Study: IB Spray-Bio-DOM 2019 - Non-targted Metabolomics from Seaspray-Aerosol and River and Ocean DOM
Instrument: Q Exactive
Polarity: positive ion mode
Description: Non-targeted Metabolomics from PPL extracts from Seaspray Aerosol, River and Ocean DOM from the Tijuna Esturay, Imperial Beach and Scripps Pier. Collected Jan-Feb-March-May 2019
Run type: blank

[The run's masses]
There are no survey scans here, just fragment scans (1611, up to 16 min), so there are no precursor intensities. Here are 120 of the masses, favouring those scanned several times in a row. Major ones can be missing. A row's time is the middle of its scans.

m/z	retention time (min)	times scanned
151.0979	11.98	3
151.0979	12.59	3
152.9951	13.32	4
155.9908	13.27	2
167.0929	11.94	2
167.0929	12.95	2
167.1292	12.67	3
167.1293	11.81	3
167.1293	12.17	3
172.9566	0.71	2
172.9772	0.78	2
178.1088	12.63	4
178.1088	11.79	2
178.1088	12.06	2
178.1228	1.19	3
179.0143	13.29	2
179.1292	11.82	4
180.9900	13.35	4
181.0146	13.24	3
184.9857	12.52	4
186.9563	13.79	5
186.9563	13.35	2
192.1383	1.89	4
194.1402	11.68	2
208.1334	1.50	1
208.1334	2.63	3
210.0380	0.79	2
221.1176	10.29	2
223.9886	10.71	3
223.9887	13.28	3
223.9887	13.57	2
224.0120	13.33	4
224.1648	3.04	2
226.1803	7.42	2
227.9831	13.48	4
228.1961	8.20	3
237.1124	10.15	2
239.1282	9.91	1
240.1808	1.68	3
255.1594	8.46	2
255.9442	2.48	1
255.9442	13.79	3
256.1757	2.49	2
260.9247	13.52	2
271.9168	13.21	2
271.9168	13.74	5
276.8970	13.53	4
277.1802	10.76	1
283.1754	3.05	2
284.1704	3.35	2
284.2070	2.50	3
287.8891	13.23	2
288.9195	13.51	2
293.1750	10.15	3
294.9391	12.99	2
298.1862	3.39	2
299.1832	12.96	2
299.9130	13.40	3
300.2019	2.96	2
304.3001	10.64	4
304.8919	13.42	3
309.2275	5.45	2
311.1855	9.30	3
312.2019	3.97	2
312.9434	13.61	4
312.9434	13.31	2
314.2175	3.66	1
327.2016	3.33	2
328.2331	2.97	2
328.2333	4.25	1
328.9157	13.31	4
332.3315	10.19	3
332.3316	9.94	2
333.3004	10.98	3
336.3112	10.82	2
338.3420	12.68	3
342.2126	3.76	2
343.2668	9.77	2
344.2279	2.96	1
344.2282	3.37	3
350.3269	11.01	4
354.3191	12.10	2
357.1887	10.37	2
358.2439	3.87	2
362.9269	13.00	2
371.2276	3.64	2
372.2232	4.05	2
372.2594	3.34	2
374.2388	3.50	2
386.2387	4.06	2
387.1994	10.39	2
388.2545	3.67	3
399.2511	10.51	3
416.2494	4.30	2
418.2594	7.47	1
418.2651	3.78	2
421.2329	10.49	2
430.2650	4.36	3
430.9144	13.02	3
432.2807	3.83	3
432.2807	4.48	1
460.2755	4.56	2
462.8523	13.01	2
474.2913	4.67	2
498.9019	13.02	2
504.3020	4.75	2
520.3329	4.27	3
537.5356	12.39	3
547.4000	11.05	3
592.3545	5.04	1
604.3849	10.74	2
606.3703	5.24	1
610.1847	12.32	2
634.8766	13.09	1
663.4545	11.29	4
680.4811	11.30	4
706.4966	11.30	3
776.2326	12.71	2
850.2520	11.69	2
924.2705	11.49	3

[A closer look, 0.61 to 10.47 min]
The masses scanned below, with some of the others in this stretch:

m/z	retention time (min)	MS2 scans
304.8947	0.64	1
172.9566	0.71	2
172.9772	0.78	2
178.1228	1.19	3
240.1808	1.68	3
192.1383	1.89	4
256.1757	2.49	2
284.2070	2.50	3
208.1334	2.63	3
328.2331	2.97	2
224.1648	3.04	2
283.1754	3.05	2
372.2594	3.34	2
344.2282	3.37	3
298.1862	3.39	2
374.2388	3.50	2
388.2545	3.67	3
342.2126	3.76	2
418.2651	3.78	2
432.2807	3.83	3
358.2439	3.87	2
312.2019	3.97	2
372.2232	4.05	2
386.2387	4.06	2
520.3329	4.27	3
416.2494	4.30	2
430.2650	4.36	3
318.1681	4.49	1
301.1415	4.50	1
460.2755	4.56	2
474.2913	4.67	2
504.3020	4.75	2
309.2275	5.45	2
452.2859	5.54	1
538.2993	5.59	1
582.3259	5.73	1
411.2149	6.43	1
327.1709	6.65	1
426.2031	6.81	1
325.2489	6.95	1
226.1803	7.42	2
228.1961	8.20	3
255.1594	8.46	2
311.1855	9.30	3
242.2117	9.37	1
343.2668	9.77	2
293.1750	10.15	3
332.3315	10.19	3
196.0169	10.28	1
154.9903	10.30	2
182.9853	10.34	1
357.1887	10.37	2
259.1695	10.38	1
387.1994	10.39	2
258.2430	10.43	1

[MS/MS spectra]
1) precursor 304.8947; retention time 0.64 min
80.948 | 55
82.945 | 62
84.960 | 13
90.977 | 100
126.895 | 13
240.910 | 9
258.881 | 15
Likely inorganic or metal-containing ion. Confidence 0.65.

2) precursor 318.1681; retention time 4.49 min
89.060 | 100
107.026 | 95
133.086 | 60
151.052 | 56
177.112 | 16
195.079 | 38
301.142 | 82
Tentatively OCCOCCOCCOCCOCCOCCCl (C12H25ClO6, [M+NH4]+). Confidence 0.54.
Peak formulas, by exact mass: 301.142 C12H26ClO6+ (NH3 lost) | 151.052 C6H12ClO2+ | 133.086 C6H13O3+ | 107.026 C4H8ClO+ | 89.060 C4H9O2+
Ranked candidates for C12H25ClO6 [M+NH4]+: OCCOCCOCCOCCOCCOCCCl: 0.54 | other: 0.46

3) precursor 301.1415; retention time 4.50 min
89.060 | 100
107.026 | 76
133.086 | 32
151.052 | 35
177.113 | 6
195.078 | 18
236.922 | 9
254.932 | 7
Comes out with scan 2, and together they fit one molecule, C12H25ClO6, as [M+NH4]+ there and [M+H]+ here. The ion is then C12H26ClO6+.
Peak formulas, by exact mass: 195.078 C8H16ClO3+ (C4H10O3 lost) | 177.113 C8H17O4+ (C4H9ClO2 lost) | 151.052 C6H12ClO2+ (C6H14O4 lost) | 133.086 C6H13O3+ (C6H13ClO3 lost) | 107.026 C4H8ClO+ (C8H18O5 lost) | 89.060 C4H9O2+
Ranked candidates for C12H25ClO6 [M+H]+: OCCOCCOCCOCCOCCOCCCl: 0.48 | other: 0.52

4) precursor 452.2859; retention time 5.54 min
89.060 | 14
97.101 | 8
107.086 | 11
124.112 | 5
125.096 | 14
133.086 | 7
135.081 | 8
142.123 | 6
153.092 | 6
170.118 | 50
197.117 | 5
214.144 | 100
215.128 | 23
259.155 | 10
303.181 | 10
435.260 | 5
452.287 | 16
Precursor ion composition C21H42NO9+; no structure assigned.
Peak formulas, by exact mass: 452.287 precursor | 435.260 C21H39O9+ (NH3 lost) | 303.181 C15H27O6+ (C6H15NO3 lost) | 259.155 C13H23O5+ (C8H19NO4 lost) | 215.128 C11H19O4+ | 214.144 C11H20NO3+ | 197.117 C11H17O3+ | 170.118 C9H16NO2+ | 153.092 C9H13O2+ | 135.081 C9H11O+ | 133.086 C6H13O3+ | 125.096 C8H13O+ | 107.086 C8H11+ | 97.101 C7H13+ | 89.060 C4H9O2+

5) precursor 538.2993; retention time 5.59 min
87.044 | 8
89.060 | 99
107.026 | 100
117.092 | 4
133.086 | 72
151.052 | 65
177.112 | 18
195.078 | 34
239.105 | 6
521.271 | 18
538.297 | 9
C22H49ClNO11+; most likely C22H45ClO11 as [M+NH4]+. No structure assigned. Confidence 0.96.
Peak formulas, by exact mass: 538.297 precursor | 521.271 C22H46ClO11+ (NH3 lost) | 239.105 C10H20ClO4+ | 195.078 C8H16ClO3+ | 177.112 C8H17O4+ | 151.052 C6H12ClO2+ | 133.086 C6H13O3+ | 117.092 C6H13O2+ | 107.026 C4H8ClO+ | 89.060 C4H9O2+ | 87.044 C4H7O2+
Ranked candidates for C22H45ClO11 [M+NH4]+: OCCOCCOCCOCCOCCOCCOCCOCCOCCOCCOCCCl: 0.46 | other: 0.54

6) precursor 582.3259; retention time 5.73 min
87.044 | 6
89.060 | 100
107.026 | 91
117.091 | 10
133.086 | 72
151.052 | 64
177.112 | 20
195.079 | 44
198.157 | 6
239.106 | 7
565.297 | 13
C24H53ClNO12+; most likely C24H49ClO12 as [M+NH4]+. No structure assigned. Confidence 0.95. Likely class: Organooxygen compounds.
Peak formulas, by exact mass: 239.106 C10H20ClO4+ | 195.079 C8H16ClO3+ | 177.112 C8H17O4+ | 151.052 C6H12ClO2+ | 133.086 C6H13O3+ | 117.091 C6H13O2+ | 107.026 C4H8ClO+ | 89.060 C4H9O2+ | 87.044 C4H7O2+
Ranked candidates for C24H49ClO12 [M+NH4]+: OCCOCCOCCOCCOCCOCCOCCOCCOCCOCCOCCOCCCl: 0.47 | other: 0.53

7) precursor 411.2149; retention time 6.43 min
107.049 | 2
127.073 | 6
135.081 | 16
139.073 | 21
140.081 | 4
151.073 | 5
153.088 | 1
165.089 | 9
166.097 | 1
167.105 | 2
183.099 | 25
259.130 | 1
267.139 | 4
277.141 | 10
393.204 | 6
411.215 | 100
C21H27N6O3+; most likely C21H26N6O3 as [M+H]+. No structure assigned. Confidence 0.92.
Peak formulas, by exact mass: 411.215 precursor | 393.204 C21H25N6O2+ (H2O lost) | 277.141 C12H17N6O2+ (C9H10O lost) | 259.130 C12H15N6O+ (C9H12O2 lost) | 183.099 C6H11N6O+ | 167.105 C6H11N6+ | 165.089 C6H9N6+ | 135.081 C9H11O+ | 107.049 C7H7O+
Ranked candidates for C21H26N6O3 [M+H]+: CC(C)(c1ccc(O)cc1)c1ccc(OCC(O)CNc2nc(N)nc(N)n2)cc1 (in silico): 0.21 | other: 0.79

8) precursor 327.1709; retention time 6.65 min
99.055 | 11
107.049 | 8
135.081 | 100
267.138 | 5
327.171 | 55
C19H23N2O3+; most likely C19H22N2O3 as [M+H]+. No structure assigned. Confidence 0.94.
Peak formulas, by exact mass: 327.171 precursor | 267.138 C18H19O2+ (CH4N2O lost) | 135.081 C9H11O+ (C10H12N2O2 lost) | 107.049 C7H7O+ | 99.055 C4H7N2O+
Ranked candidates for C19H22N2O3 [M+H]+: CC(C)(c1ccc(O)cc1)c1ccc(OCC2CN=C(N)O2)cc1 (in silico): 0.20 | other: 0.80

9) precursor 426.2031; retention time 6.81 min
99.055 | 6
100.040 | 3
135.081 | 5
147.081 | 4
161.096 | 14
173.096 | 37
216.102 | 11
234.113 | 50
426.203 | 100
Ion formula C23H28N3O5+; adduct and structure open. Confidence 0.97.
Peak formulas, by exact mass: 426.203 precursor | 234.113 C13H16NO3+ (C10H12N2O2 lost) | 216.102 C13H14NO2+ | 173.096 C12H13O+ | 161.096 C11H13O+ | 147.081 C10H11O+ | 135.081 C9H11O+ | 100.040 C4H6NO2+ | 99.055 C4H7N2O+

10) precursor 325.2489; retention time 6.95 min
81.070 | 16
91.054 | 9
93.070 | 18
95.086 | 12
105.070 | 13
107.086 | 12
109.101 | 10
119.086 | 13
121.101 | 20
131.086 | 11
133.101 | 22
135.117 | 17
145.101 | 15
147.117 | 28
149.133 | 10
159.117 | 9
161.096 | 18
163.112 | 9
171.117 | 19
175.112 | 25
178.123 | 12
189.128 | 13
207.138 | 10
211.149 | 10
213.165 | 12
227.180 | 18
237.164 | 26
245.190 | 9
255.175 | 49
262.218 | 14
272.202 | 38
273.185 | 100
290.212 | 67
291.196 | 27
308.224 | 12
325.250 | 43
Ion formula probably C18H33N2O3+. This spectrum alone may not be enough to confirm it. Confidence 0.66.
Peak formulas, by exact mass: 325.250 precursor | 290.212 C18H28NO2+ (H2O + NH3 lost) | 272.202 C18H26NO+ (2 H2O + NH3 lost) | 262.218 C17H28NO+ (CH5NO2 lost) | 245.190 C17H25O+ | 227.180 C17H23+ | 213.165 C16H21+ | 211.149 C16H19+ | 207.138 C13H19O2+ (C5H14N2O lost) | 178.123 C11H16NO+ (C7H17NO2 lost) | 175.112 C12H15O+ | 171.117 C13H15+ | 163.112 C11H15O+ (C7H18N2O2 lost) | 161.096 C11H13O+ | 159.117 C12H15+ | 149.133 C11H17+ (C7H16N2O3 lost) | 147.117 C11H15+ (C7H18N2O3 lost) | 145.101 C11H13+ | 135.117 C10H15+ (C8H18N2O3 lost) | 133.101 C10H13+ (C8H20N2O3 lost) | 131.086 C10H11+ | 121.101 C9H13+ | 119.086 C9H11+ | 109.101 C8H13+ | 107.086 C8H11+ | 105.070 C8H9+ | 95.086 C7H11+ | 93.070 C7H9+ | 91.054 C7H7+ | 81.070 C6H9+

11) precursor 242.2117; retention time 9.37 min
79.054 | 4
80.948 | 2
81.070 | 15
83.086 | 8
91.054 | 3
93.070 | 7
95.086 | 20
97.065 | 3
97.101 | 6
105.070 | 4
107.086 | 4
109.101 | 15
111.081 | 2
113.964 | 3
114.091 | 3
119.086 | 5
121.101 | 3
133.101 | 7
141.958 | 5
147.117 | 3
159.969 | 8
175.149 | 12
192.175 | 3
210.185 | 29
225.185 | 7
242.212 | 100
[M+H]+ of C14H27NO2; a weak lead is methyl (Z)-13-aminotridec-8-enoate, COC(=O)CCCCCCC=CCCCCN or something close to it. Confidence 0.54.
Peak formulas, by exact mass: 242.212 precursor | 225.185 C14H25O2+ (NH3 lost) | 210.185 C13H24NO+ (CH4O lost) | 192.175 C13H22N+ | 175.149 C13H19+ | 147.117 C11H15+ | 133.101 C10H13+ | 121.101 C9H13+ | 119.086 C9H11+ | 114.091 C6H12NO+ (C8H16O lost) | 111.081 C7H11O+ (C7H17NO lost) | 109.101 C8H13+ (C6H15NO2 lost) | 107.086 C8H11+ | 105.070 C8H9+ | 97.101 C7H13+ (C7H15NO2 lost) | 97.065 C6H9O+ (C8H19NO lost) | 95.086 C7H11+ (C7H17NO2 lost) | 93.070 C7H9+ | 91.054 C7H7+ | 83.086 C6H11+ (C8H17NO2 lost) | 81.070 C6H9+ (C8H19NO2 lost) | 79.054 C6H7+

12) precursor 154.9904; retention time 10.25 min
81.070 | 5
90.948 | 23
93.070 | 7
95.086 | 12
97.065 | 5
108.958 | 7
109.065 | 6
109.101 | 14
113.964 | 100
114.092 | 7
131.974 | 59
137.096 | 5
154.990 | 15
Probably not a sample metabolite as such: iron adduct ion, FeC4H7N2O+. Confidence 0.92.

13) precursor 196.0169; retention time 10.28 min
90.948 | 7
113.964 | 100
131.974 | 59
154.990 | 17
Likely inorganic or metal-containing ion. Confidence 0.80.

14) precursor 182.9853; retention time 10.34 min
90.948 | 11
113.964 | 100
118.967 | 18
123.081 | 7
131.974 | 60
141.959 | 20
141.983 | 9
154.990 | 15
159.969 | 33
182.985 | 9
Likely inorganic or metal-containing ion. Confidence 0.80.

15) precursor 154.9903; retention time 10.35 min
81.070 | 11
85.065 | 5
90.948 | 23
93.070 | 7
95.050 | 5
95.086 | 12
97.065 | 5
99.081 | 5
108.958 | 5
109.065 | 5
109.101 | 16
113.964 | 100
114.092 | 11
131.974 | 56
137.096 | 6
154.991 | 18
Probably not a sample metabolite as such: iron adduct ion, FeC4H7N2O+. Confidence 0.92.

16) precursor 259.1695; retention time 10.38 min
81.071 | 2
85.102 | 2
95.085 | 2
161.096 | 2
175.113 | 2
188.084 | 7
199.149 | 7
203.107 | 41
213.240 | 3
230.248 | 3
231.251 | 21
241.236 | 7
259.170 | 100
Ion formula probably C17H23O2+. Confidence 0.87.
Peak formulas, by exact mass: 259.170 precursor | 203.107 C13H15O2+ (C4H8 lost) | 199.149 C15H19+ (C2H4O2 lost) | 188.084 C12H12O2+• | 161.096 C11H13O+ (C6H10O lost) | 95.085 C7H11+ (C10H12O2 lost) | 85.102 C6H13+ (C11H10O2 lost) | 81.071 C6H9+ (C11H14O2 lost)
Ranked candidates for C17H22O2 [M+H]+: 2,2,8,8,10-pentamethyl-6,7-dihydropyrano[3,2-g]chromene, Cc1c2c(cc3c1OC(C)(C)CC3)C=CC(C)(C)O2: 0.16 | CC1=CCC2(C)C(=O)C1CC1=C2CC(C)(C)CC1=O: 0.06 | 6-butan-2-yl-7-methyl-4-propan-2-ylchromen-2-one, CCC(C)c1cc2c(C(C)C)cc(=O)oc2cc1C: 0.04 | other: 0.74

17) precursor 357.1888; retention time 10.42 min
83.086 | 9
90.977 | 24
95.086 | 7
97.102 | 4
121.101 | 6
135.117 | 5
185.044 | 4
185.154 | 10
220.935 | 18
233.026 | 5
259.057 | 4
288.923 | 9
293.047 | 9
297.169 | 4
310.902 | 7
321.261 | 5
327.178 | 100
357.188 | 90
Ion formula probably C16H30NaO7+. A better scan would help confirm this. Confidence 0.82.
Peak formulas, by exact mass: 357.188 precursor | 327.178 C15H28NaO6+ (CH2O lost) | 297.169 C16H25O5+ | 185.154 C11H21O2+ (C5H9NaO5 lost) | 135.117 C10H15+ | 121.101 C9H13+ | 97.102 C7H13+ | 95.086 C7H11+ | 83.086 C6H11+

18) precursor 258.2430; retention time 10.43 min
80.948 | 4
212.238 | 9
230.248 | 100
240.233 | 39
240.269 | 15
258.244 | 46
Ion formula C15H32NO2+; adduct and structure open. Confidence 1.00.
Peak formulas, by exact mass: 258.244 precursor | 240.233 C15H30NO+ (H2O lost) | 230.248 C14H32NO+ (CO lost) | 212.238 C14H30N+ (CH2O2 lost)

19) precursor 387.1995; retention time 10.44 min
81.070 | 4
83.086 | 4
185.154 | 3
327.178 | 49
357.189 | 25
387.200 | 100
Ion formula probably C17H32NaO8+. Confidence 0.70.
Peak formulas, by exact mass: 387.200 precursor | 357.189 C16H30NaO7+ (CH2O lost) | 327.178 C15H28NaO6+ (C2H4O2 lost) | 185.154 C11H21O2+ | 83.086 C6H11+ | 81.070 C6H9+

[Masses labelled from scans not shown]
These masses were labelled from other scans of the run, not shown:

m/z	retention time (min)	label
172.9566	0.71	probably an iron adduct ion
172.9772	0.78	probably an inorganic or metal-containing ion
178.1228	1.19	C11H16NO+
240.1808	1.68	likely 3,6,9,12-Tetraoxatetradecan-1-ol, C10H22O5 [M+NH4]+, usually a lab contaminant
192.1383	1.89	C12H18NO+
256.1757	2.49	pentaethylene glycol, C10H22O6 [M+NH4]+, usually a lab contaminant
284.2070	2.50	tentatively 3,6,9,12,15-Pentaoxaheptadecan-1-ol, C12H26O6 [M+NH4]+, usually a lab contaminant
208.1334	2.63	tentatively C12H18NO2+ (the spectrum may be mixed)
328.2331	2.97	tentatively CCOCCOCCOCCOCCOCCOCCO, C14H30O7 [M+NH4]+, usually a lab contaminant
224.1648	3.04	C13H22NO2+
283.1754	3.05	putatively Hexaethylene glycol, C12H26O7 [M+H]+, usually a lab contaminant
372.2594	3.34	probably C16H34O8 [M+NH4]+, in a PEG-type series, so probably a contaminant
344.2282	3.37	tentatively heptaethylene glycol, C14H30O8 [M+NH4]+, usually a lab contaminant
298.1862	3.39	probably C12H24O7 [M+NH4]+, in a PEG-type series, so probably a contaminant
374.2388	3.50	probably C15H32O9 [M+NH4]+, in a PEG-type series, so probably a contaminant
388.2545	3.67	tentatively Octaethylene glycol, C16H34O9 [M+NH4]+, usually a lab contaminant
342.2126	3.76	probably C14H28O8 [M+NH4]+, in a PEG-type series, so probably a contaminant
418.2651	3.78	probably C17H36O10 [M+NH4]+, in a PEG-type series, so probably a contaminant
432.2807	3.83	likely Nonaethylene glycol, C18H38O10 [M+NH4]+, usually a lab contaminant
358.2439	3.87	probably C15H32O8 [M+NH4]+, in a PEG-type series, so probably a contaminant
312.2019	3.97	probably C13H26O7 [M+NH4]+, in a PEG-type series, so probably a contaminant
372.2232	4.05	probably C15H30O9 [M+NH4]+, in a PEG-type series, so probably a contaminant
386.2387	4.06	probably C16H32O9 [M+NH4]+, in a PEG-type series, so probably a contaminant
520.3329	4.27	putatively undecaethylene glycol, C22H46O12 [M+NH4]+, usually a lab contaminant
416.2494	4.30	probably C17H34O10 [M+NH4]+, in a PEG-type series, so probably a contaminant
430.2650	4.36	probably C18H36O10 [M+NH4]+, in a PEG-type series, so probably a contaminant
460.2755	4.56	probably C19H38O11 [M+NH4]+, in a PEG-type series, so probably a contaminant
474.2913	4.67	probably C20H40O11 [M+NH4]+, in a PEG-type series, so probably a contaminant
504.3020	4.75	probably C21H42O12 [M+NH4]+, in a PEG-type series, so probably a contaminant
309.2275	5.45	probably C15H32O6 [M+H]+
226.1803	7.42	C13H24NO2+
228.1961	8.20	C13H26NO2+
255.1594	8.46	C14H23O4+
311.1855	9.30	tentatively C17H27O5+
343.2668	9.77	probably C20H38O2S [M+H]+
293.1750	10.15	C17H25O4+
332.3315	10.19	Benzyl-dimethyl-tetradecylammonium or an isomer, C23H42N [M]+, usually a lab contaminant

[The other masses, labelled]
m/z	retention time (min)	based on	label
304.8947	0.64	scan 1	probably an inorganic or metal-containing ion
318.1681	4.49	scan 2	tentatively OCCOCCOCCOCCOCCOCCCl, C12H25ClO6 [M+NH4]+, usually a lab contaminant
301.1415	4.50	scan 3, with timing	probably [M+H]+ of the molecule that gives 318.1681 (tentatively OCCOCCOCCOCCOCCOCCCl), usually a lab contaminant
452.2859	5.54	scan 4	C21H42NO9+
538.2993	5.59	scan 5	probably C22H45ClO11 [M+NH4]+, in a PEG-type series, so probably a contaminant
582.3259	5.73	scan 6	probably C24H49ClO12 [M+NH4]+, in a PEG-type series, so probably a contaminant
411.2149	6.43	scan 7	probably C21H26N6O3 [M+H]+
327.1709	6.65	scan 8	probably C19H22N2O3 [M+H]+
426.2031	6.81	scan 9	C23H28N3O5+
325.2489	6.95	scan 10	tentatively C18H33N2O3+
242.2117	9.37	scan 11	tentatively methyl (Z)-13-aminotridec-8-enoate or an isomer, C14H27NO2 [M+H]+
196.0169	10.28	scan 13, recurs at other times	probably an inorganic or metal-containing ion (perhaps background, or a peak's tail)
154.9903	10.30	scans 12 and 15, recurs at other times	probably an iron adduct ion (perhaps background, or a peak's tail)
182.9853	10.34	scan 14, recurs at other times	probably an inorganic or metal-containing ion (perhaps background, or a peak's tail)
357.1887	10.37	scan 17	tentatively C16H30NaO7+
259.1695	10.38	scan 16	tentatively C17H23O2+
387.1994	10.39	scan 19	tentatively C17H32NaO8+
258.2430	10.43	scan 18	C15H32NO2+

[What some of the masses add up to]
- At 4.49 min, 2 masses probably come from one molecule, tentatively OCCOCCOCCOCCOCCOCCCl (C12H25ClO6), usually a lab contaminant: 318.1681 [M+NH4]+ and 301.1415 [M+H]+.